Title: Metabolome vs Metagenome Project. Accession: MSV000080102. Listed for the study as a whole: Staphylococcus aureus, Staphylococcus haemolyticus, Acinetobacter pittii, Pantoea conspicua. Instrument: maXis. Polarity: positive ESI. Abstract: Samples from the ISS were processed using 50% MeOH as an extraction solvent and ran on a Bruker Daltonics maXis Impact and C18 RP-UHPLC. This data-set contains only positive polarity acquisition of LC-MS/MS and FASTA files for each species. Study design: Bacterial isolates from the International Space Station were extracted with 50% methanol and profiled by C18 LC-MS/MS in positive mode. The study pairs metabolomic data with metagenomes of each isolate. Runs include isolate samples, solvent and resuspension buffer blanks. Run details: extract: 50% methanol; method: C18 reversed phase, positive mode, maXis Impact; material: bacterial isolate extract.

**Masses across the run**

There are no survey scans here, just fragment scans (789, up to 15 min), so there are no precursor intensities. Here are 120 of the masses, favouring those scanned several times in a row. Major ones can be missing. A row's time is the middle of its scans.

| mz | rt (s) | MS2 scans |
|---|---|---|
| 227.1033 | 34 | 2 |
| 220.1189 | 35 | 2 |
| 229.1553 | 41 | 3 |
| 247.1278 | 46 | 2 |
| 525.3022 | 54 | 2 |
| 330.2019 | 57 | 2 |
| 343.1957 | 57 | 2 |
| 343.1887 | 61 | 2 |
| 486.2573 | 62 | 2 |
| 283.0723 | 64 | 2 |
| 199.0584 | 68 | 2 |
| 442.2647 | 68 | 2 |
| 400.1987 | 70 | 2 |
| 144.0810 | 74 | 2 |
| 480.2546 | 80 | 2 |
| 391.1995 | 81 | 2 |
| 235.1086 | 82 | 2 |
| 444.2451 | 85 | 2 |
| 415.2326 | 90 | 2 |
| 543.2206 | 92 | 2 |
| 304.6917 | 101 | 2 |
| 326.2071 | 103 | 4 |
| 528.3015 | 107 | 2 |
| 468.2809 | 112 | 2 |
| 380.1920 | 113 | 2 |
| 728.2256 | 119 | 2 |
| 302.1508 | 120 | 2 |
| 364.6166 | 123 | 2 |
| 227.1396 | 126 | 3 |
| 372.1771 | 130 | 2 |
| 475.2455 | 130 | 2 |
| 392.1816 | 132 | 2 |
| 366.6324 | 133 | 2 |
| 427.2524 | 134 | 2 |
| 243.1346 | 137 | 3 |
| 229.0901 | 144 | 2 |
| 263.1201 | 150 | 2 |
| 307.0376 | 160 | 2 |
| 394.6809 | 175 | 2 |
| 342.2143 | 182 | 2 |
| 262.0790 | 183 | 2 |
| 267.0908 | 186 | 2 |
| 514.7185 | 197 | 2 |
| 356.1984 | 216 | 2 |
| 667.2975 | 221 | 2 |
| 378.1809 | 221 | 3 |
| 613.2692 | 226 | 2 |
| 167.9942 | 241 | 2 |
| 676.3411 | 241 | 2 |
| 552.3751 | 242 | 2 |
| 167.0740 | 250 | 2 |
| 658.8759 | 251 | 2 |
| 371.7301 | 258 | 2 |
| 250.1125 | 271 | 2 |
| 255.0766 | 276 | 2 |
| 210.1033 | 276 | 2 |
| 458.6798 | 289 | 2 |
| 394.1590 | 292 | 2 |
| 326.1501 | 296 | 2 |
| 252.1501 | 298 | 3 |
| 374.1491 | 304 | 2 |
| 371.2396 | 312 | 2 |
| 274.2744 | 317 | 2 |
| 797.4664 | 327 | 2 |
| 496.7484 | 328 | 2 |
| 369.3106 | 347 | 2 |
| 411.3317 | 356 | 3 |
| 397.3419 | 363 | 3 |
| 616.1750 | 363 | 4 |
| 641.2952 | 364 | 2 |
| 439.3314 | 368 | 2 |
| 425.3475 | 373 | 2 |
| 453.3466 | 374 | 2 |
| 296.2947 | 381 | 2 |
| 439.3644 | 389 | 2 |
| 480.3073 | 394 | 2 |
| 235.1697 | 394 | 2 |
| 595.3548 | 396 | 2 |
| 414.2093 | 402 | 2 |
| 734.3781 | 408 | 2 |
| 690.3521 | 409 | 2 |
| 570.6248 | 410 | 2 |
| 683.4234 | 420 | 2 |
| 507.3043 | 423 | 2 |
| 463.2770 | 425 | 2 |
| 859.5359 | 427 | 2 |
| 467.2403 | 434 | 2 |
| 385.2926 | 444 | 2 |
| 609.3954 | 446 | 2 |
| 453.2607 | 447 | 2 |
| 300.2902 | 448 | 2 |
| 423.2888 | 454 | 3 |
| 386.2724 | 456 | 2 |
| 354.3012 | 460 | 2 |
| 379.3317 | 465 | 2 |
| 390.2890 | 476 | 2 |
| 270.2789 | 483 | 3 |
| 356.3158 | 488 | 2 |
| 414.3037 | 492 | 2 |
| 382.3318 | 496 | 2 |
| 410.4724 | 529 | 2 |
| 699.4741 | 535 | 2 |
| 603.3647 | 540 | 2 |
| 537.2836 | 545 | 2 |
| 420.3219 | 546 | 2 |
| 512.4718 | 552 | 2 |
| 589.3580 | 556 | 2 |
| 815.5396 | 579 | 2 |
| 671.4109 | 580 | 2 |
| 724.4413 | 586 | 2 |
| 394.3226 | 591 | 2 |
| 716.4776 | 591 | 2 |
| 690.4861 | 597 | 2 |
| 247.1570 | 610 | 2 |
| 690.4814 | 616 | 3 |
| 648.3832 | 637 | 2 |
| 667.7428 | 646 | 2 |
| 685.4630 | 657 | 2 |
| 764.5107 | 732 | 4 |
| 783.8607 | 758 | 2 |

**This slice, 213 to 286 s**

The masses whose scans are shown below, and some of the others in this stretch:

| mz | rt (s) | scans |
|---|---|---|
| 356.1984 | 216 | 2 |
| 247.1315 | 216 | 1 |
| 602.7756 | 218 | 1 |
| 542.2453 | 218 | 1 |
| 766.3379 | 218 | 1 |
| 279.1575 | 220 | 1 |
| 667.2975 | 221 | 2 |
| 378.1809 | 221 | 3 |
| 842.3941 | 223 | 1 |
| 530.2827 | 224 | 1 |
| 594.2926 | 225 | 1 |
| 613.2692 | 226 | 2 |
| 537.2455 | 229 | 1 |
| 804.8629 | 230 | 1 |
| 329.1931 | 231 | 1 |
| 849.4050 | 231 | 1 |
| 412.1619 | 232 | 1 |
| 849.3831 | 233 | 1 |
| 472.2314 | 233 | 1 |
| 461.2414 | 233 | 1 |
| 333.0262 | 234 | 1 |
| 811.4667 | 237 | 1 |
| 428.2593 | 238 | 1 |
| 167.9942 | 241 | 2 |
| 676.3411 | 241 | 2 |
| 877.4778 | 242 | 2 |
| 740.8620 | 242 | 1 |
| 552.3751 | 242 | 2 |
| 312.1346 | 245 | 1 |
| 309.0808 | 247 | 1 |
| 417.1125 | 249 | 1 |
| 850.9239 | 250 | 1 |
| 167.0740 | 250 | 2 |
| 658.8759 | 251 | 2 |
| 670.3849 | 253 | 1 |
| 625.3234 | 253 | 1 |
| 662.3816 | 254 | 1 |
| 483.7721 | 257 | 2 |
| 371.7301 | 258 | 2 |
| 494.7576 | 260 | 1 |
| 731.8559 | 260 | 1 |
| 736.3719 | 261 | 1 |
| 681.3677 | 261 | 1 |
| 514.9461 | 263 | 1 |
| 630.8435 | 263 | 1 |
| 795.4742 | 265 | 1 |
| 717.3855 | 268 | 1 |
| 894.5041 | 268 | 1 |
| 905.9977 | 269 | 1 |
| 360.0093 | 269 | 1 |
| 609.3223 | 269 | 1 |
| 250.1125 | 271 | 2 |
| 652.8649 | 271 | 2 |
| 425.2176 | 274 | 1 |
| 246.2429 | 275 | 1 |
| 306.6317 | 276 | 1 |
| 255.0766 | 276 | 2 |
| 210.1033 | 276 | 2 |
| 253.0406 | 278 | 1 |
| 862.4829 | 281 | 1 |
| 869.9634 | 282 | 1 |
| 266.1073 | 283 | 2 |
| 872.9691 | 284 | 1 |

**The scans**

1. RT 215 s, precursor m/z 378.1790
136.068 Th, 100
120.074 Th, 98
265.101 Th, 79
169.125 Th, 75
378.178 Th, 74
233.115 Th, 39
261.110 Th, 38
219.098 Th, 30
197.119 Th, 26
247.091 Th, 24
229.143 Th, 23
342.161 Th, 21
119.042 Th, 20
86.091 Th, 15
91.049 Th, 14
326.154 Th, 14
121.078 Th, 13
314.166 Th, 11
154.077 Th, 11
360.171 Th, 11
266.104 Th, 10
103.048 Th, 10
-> C20H23F3N3O+ fits the precursor's mass; [M+H]+ of C20H22F3N3O. Structure not assigned.
Peak formulas, by exact mass:
119.042 = C4H5F2N2+
136.068 = C4H8F2N3+
154.077 = C7H9FN3+
197.119 = C14H15N+•
233.115 = C12H16F3O+
247.091 = C13H11F2N3+•
265.101 = C13H13F2N3O+•
314.166 = C18H21FN3O+
378.178 = C20H23F3N3O+ (precursor)

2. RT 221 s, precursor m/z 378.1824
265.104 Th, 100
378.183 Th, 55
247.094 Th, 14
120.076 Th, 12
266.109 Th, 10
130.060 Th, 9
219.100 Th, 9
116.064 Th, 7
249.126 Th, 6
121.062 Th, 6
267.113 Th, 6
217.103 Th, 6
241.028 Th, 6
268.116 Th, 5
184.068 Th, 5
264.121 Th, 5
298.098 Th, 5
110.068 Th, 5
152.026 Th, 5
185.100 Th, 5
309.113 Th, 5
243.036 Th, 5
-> Ranked ion formulas (unconfirmed): C19H25FN3O4+ 0.17. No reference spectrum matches.

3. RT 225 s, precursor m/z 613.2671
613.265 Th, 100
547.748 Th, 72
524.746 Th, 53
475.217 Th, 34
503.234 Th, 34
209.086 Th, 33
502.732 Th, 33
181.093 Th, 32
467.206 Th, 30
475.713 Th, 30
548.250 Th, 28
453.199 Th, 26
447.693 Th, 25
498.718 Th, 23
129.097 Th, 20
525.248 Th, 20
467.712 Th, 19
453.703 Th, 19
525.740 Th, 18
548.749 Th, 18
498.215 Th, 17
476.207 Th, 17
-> Neutral losses: C6H10O4 to 467.206. No formula scored well. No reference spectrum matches.

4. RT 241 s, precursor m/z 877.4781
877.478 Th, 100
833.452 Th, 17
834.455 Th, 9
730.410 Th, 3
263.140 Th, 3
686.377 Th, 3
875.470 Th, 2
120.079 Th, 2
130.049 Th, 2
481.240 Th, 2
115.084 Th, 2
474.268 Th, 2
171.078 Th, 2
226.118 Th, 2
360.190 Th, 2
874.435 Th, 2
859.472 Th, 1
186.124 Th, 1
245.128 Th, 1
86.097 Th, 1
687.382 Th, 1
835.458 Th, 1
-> Best ion formula, uncertain: C43H66N8NaO10+.
Peak formulas, by exact mass:
120.079 = C6H11NNa+
130.049 = C5H8NO3+
171.078 = C10H12NaO+
226.118 = C10H16N3O3+
834.455 = C41H63N8NaO9+•
859.472 = C43H64N8NaO9+
877.478 = C43H66N8NaO10+ (precursor)

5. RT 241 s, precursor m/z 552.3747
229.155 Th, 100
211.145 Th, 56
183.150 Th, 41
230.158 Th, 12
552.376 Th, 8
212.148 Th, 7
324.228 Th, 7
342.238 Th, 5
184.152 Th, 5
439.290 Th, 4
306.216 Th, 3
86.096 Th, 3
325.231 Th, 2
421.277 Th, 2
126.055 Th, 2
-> Ion C28H50N5O6+, likely [M+H]+ of C28H49N5O6; structure open.
Candidates for C28H49N5O6 [M+H]+, with the chance of each:
CC(C)CC(N)C(=O)N1CCCC1C(=O)NC(CC(C)C)C(=O)N1CCCC1C(=O)NC(CC(C)C)C(=O)O, p=0.33
CCC(C)C(N)C(=O)N1CCCC1C(=O)NC(C(=O)N1CCCC1C(=O)NC(C(=O)O)C(C)CC)C(C)CC (in silico), p=0.10
none of these, p=0.57
Peak formulas, by exact mass:
183.150 = C10H19N2O+
211.145 = C11H19N2O2+
229.155 = C11H21N2O3+
324.228 = C17H30N3O3+
342.238 = C17H32N3O4+
552.376 = C28H50N5O6+ (precursor)

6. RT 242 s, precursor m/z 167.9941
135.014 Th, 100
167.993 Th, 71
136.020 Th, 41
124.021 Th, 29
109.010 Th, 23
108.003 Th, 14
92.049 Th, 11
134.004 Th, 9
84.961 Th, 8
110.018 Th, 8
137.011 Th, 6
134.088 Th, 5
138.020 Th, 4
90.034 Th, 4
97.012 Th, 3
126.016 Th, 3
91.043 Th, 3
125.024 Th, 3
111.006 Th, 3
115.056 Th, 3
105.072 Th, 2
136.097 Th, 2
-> Level 3: C7H5NS2 | [M+H]+ | 2-Mercaptobenzothiazole or isomer | S=c1[nH]c2ccccc2s1. Class: Benzothiazoles.
Peak formulas, by exact mass:
92.049 = C6H6N+
109.010 = C6H5S+
124.021 = C6H6NS+
135.014 = C7H5NS+•
136.020 = C7H6NS+
167.993 = C7H6NS2+ (precursor)

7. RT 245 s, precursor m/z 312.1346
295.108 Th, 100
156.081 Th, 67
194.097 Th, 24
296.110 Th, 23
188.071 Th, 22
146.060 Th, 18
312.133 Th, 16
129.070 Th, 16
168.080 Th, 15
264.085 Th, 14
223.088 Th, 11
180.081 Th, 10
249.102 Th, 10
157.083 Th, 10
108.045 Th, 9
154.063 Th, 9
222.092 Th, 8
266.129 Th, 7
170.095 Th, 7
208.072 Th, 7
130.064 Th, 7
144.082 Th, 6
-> Ion formula C17H18N3O3+; adduct and structure open.
Peak formulas, by exact mass:
129.070 = C10H9+
130.064 = C9H8N+
146.060 = C9H8NO+
156.081 = C11H10N+
168.080 = C12H10N+
180.081 = C13H10N+
188.071 = C11H10NO2+
194.097 = C14H12N+
208.072 = C9H10N3O3+
222.092 = C15H12NO+
249.102 = C16H13N2O+
266.129 = C16H16N3O+
295.108 = C17H15N2O3+
312.133 = C17H18N3O3+ (precursor)

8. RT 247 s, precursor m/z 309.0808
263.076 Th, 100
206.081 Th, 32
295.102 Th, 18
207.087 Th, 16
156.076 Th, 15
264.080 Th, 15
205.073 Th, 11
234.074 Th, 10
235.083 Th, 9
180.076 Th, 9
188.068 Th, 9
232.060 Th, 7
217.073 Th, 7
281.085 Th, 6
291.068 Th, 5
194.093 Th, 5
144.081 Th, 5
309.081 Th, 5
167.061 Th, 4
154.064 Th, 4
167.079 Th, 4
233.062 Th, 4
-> Neutral losses: CH2O2 to 263.076. By mass alone: 156.076 C6H10N3O2+. Ranked ion formulas (unconfirmed): C10H14N4NaO6+ 0.10. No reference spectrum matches.

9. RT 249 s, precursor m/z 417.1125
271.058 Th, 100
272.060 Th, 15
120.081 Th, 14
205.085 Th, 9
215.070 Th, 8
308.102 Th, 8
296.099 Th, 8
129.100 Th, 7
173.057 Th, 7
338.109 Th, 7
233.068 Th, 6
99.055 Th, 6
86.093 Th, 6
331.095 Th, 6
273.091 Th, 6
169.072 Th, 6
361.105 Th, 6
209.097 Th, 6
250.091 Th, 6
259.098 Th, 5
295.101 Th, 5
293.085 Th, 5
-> By mass alone: 120.081 C8H10N+, 99.055 C4H7N2O+. No formula scored well. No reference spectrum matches.

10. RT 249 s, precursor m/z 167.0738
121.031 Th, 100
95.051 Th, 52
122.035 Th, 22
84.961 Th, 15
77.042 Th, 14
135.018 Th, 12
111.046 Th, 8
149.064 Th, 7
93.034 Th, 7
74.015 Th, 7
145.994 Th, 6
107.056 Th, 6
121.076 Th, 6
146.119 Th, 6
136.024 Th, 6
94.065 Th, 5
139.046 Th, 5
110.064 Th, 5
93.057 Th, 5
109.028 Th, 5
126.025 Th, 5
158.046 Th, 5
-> Best ion formula, uncertain: C6H15O3S+.
Peak formulas, by exact mass:
77.042 = C3H9S+
121.031 = C4H9O2S+
149.064 = C6H13O2S+

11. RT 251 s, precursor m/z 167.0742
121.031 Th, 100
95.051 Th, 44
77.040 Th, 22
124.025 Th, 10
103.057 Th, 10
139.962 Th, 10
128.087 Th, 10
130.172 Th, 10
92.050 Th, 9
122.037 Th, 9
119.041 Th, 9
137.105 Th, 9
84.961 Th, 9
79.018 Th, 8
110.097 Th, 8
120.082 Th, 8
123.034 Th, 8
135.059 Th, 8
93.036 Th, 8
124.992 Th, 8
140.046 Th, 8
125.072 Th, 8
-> Best ion formula, uncertain: C6H15O3S+.
Peak formulas, by exact mass:
93.036 = C3H9OS+
103.057 = C5H11S+
121.031 = C4H9O2S+

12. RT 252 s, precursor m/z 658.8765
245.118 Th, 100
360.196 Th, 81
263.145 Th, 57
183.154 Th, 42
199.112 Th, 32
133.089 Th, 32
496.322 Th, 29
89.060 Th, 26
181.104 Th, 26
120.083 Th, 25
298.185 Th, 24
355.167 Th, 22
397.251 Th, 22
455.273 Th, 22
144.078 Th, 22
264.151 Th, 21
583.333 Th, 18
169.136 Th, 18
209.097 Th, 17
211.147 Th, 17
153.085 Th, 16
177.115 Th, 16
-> By mass alone: 89.060 C4H9O2+. Commonly read as 89.060 (polyethylene glycol unit), though other structures fit. No formula scored well. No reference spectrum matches.

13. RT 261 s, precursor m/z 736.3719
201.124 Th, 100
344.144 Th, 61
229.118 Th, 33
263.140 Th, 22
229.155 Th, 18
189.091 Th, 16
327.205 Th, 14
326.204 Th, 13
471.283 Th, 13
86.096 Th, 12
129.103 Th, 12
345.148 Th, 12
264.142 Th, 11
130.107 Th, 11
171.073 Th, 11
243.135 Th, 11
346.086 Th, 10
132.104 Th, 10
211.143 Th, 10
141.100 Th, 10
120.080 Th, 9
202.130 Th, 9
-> By mass alone: 129.103 C6H13N2O+, 120.080 C8H10N+, 86.096 C5H12N+. No formula scored well. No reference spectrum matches.

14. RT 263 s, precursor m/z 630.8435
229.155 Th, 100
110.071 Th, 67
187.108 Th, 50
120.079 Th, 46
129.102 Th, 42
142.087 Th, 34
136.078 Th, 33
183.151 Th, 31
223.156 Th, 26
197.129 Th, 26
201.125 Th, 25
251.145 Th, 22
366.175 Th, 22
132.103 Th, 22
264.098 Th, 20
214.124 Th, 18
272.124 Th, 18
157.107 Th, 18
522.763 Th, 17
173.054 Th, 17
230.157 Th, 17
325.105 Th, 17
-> By mass alone: 142.087 C7H12NO2+, 129.102 C6H13N2O+, 110.071 C5H8N3+. Commonly read as 110.071 (histidine immonium), though other structures fit. No formula scored well. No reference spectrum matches.

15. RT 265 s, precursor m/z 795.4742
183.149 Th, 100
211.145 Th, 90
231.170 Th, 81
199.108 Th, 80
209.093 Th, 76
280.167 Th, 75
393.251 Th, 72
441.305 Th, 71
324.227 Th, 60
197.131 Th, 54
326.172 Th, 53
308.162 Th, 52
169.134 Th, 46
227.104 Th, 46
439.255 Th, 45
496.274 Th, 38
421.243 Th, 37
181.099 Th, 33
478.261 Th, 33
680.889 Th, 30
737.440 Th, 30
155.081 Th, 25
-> By mass alone: 169.134 C9H17N2O+. No formula scored well. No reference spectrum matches.

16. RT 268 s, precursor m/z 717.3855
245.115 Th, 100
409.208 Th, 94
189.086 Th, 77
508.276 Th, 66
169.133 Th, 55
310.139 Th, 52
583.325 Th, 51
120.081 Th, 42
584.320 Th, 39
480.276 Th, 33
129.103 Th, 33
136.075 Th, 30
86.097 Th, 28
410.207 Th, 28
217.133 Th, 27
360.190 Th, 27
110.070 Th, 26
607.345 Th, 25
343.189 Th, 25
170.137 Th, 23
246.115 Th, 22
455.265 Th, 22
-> By mass alone: 129.103 C6H13N2O+, 120.081 C8H10N+, 86.097 C5H12N+. Commonly read as 120.081 (phenylalanine immonium), 86.097 (leucine or isoleucine immonium), though other structures fit. No formula scored well. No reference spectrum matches.

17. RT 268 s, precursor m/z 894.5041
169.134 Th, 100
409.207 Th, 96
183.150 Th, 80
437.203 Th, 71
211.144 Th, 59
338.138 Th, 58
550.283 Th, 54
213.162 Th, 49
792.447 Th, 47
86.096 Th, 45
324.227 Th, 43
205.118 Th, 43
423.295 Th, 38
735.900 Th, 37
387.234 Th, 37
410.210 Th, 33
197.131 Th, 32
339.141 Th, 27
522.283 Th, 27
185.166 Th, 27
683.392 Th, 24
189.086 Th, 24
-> By mass alone: 169.134 C9H17N2O+, 86.096 C5H12N+. Commonly read as 86.096 (leucine or isoleucine immonium), though other structures fit. No formula scored well. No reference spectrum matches.

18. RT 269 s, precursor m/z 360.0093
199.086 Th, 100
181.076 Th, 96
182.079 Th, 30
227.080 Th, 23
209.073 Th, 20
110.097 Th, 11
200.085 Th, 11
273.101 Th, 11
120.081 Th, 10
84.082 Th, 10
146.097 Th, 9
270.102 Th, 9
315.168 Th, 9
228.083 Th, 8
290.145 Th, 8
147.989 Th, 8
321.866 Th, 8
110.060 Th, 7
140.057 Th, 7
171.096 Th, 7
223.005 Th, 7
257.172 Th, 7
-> By mass alone: 146.097 C10H12N+, 120.081 C8H10N+, 110.097 C7H12N+. No formula scored well. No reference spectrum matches.

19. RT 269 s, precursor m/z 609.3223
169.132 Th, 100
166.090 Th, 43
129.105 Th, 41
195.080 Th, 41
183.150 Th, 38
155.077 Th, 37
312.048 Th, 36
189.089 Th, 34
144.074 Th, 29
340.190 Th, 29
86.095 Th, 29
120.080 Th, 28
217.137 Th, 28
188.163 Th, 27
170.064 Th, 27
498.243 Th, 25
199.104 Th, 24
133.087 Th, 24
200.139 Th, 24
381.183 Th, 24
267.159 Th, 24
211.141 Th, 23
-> By mass alone: 133.087 C6H13O3+, 120.080 C8H10N+. Commonly read as 133.087 (polyethylene glycol unit), 120.080 (phenylalanine immonium), though other structures fit. No formula scored well. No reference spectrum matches.

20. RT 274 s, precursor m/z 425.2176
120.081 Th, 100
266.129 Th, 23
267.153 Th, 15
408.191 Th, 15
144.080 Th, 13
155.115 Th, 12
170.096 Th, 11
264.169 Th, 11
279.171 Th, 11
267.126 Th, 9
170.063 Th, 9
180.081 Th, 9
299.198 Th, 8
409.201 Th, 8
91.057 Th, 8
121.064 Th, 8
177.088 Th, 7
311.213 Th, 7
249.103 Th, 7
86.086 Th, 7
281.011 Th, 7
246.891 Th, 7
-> Neutral losses: NH3 to 408.191. By mass alone: 170.096 C12H12N+, 144.080 C10H10N+, 120.081 C8H10N+. Commonly read as 120.081 (phenylalanine immonium), though other structures fit. No formula scored well. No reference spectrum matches.

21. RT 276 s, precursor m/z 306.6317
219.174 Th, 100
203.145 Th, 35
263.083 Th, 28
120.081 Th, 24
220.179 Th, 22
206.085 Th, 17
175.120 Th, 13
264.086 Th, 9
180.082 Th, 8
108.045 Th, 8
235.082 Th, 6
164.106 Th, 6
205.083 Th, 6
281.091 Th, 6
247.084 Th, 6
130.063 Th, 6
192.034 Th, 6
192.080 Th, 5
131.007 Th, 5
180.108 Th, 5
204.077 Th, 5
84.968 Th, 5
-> No formula scored well. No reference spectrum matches.

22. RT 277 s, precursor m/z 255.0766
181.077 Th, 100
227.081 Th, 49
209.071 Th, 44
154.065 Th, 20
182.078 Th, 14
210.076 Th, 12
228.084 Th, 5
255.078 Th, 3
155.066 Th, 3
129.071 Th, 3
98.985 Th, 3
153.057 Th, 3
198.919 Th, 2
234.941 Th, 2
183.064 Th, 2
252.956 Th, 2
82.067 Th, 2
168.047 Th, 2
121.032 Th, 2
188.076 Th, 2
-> Ion C14H11N2O3+, likely [M+H]+ of C14H10N2O3; structure open.
Candidates for C14H10N2O3 [M+H]+, with the chance of each:
9H-Pyrido(3,4-b)indole-3-carboxylic acid, 1-acetyl-, CC(=O)c1nc(C(=O)O)cc2c1[nH]c1ccccc12, p=0.15
O=C(O)c1cc2c([nH]c3ccccc32)c(C=CO)n1 (in silico), p=0.10
none of these, p=0.75
Peak formulas, by exact mass:
154.065 = C11H8N+
181.077 = C12H9N2+
209.071 = C13H9N2O+
227.081 = C13H11N2O2+
255.078 = C14H11N2O3+ (precursor)

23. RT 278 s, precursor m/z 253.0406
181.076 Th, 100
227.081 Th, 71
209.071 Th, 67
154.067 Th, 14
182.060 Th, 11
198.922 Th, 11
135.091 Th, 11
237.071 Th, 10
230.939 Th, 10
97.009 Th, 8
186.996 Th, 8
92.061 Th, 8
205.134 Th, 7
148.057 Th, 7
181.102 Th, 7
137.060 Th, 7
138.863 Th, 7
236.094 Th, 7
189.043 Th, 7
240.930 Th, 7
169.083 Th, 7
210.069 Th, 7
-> No formula scored well. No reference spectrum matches.

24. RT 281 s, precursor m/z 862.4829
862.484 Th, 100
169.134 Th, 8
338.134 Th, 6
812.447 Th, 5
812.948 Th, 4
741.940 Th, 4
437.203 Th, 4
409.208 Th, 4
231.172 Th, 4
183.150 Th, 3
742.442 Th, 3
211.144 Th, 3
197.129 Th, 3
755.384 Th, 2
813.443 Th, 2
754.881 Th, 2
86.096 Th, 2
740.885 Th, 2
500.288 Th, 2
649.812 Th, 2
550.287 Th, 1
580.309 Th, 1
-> By mass alone: 169.134 C9H17N2O+, 86.096 C5H12N+. Commonly read as 86.096 (leucine or isoleucine immonium), though other structures fit. No formula scored well. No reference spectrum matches.

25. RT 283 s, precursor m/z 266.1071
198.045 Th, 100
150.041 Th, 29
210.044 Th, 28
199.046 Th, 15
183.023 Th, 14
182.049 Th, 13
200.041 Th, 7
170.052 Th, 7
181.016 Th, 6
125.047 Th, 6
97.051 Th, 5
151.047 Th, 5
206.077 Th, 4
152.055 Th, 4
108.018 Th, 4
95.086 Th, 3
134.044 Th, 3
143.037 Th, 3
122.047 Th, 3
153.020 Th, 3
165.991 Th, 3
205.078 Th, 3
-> Ion C11H16N5OS+, likely [M+H]+ of C11H15N5OS; structure open.
Candidates for C11H15N5OS [M+H]+, with the chance of each:
CSc1nc(NCC=C(C)C)c2[nH]c(=O)[nH]c2n1 (in silico), p=0.14
none of these, p=0.86
Peak formulas, by exact mass:
150.041 = C5H4N5O+
182.049 = C6H8N5S+
198.045 = C6H8N5OS+
210.044 = C7H8N5OS+

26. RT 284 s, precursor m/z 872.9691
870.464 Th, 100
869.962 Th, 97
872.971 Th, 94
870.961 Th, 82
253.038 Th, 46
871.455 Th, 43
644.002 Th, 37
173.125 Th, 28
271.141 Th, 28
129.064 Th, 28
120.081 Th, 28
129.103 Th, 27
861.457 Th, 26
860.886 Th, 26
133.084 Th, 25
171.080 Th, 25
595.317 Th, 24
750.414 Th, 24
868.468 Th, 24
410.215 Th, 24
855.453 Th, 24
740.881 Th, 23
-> By mass alone: 129.103 C6H13N2O+, 120.081 C8H10N+. Commonly read as 120.081 (phenylalanine immonium), though other structures fit. No formula scored well. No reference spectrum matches.

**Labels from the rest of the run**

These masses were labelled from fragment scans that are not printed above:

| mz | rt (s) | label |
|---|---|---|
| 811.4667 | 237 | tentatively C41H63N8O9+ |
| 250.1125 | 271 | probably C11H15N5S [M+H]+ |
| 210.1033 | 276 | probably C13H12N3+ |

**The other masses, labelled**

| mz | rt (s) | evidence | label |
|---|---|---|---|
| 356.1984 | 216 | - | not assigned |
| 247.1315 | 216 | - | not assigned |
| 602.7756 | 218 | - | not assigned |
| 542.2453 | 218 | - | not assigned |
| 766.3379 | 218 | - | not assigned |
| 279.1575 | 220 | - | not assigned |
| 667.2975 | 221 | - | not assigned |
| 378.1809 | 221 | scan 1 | probably C20H22F3N3O [M+H]+ |
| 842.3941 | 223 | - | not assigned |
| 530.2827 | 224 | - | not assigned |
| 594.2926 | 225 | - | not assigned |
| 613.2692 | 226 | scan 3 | not assigned |
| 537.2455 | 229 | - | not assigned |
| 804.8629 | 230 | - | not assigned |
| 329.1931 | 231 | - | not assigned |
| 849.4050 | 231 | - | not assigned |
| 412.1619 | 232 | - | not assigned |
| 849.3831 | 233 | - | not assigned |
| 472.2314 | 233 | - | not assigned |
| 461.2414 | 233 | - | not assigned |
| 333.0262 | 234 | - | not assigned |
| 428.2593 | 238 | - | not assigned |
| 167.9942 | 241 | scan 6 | tentatively 2-Mercaptobenzothiazole or an isomer, C7H5NS2 [M+H]+, usually a lab contaminant |
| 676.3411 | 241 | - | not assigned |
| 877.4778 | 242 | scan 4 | tentatively C43H66N8NaO10+ |
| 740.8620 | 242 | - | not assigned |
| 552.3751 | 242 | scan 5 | probably C28H49N5O6 [M+H]+ |
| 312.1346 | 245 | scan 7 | C17H18N3O3+ |
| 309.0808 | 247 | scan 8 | not assigned |
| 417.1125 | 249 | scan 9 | not assigned |
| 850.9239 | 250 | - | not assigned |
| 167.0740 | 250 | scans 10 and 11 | tentatively C6H15O3S+ |
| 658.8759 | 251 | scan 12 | not assigned |
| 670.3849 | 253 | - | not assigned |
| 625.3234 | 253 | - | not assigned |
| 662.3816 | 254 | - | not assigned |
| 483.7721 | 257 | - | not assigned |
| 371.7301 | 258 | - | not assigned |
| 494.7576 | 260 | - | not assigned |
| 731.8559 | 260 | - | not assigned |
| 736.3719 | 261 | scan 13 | not assigned |
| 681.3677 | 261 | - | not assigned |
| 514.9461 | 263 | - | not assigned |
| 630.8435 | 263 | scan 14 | not assigned |
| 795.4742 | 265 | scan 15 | not assigned |
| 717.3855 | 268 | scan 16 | not assigned |
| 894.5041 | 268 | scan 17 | not assigned |
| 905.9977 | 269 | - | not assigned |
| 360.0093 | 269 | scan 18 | not assigned |
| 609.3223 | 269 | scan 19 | not assigned |
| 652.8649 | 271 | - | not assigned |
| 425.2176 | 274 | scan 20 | not assigned |
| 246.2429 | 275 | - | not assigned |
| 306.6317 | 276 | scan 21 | not assigned |
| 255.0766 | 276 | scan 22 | probably C14H10N2O3 [M+H]+ |
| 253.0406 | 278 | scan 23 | not assigned |
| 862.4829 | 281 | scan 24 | not assigned |
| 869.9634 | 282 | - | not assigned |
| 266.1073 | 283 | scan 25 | probably C11H15N5OS [M+H]+ |
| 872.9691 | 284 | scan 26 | not assigned |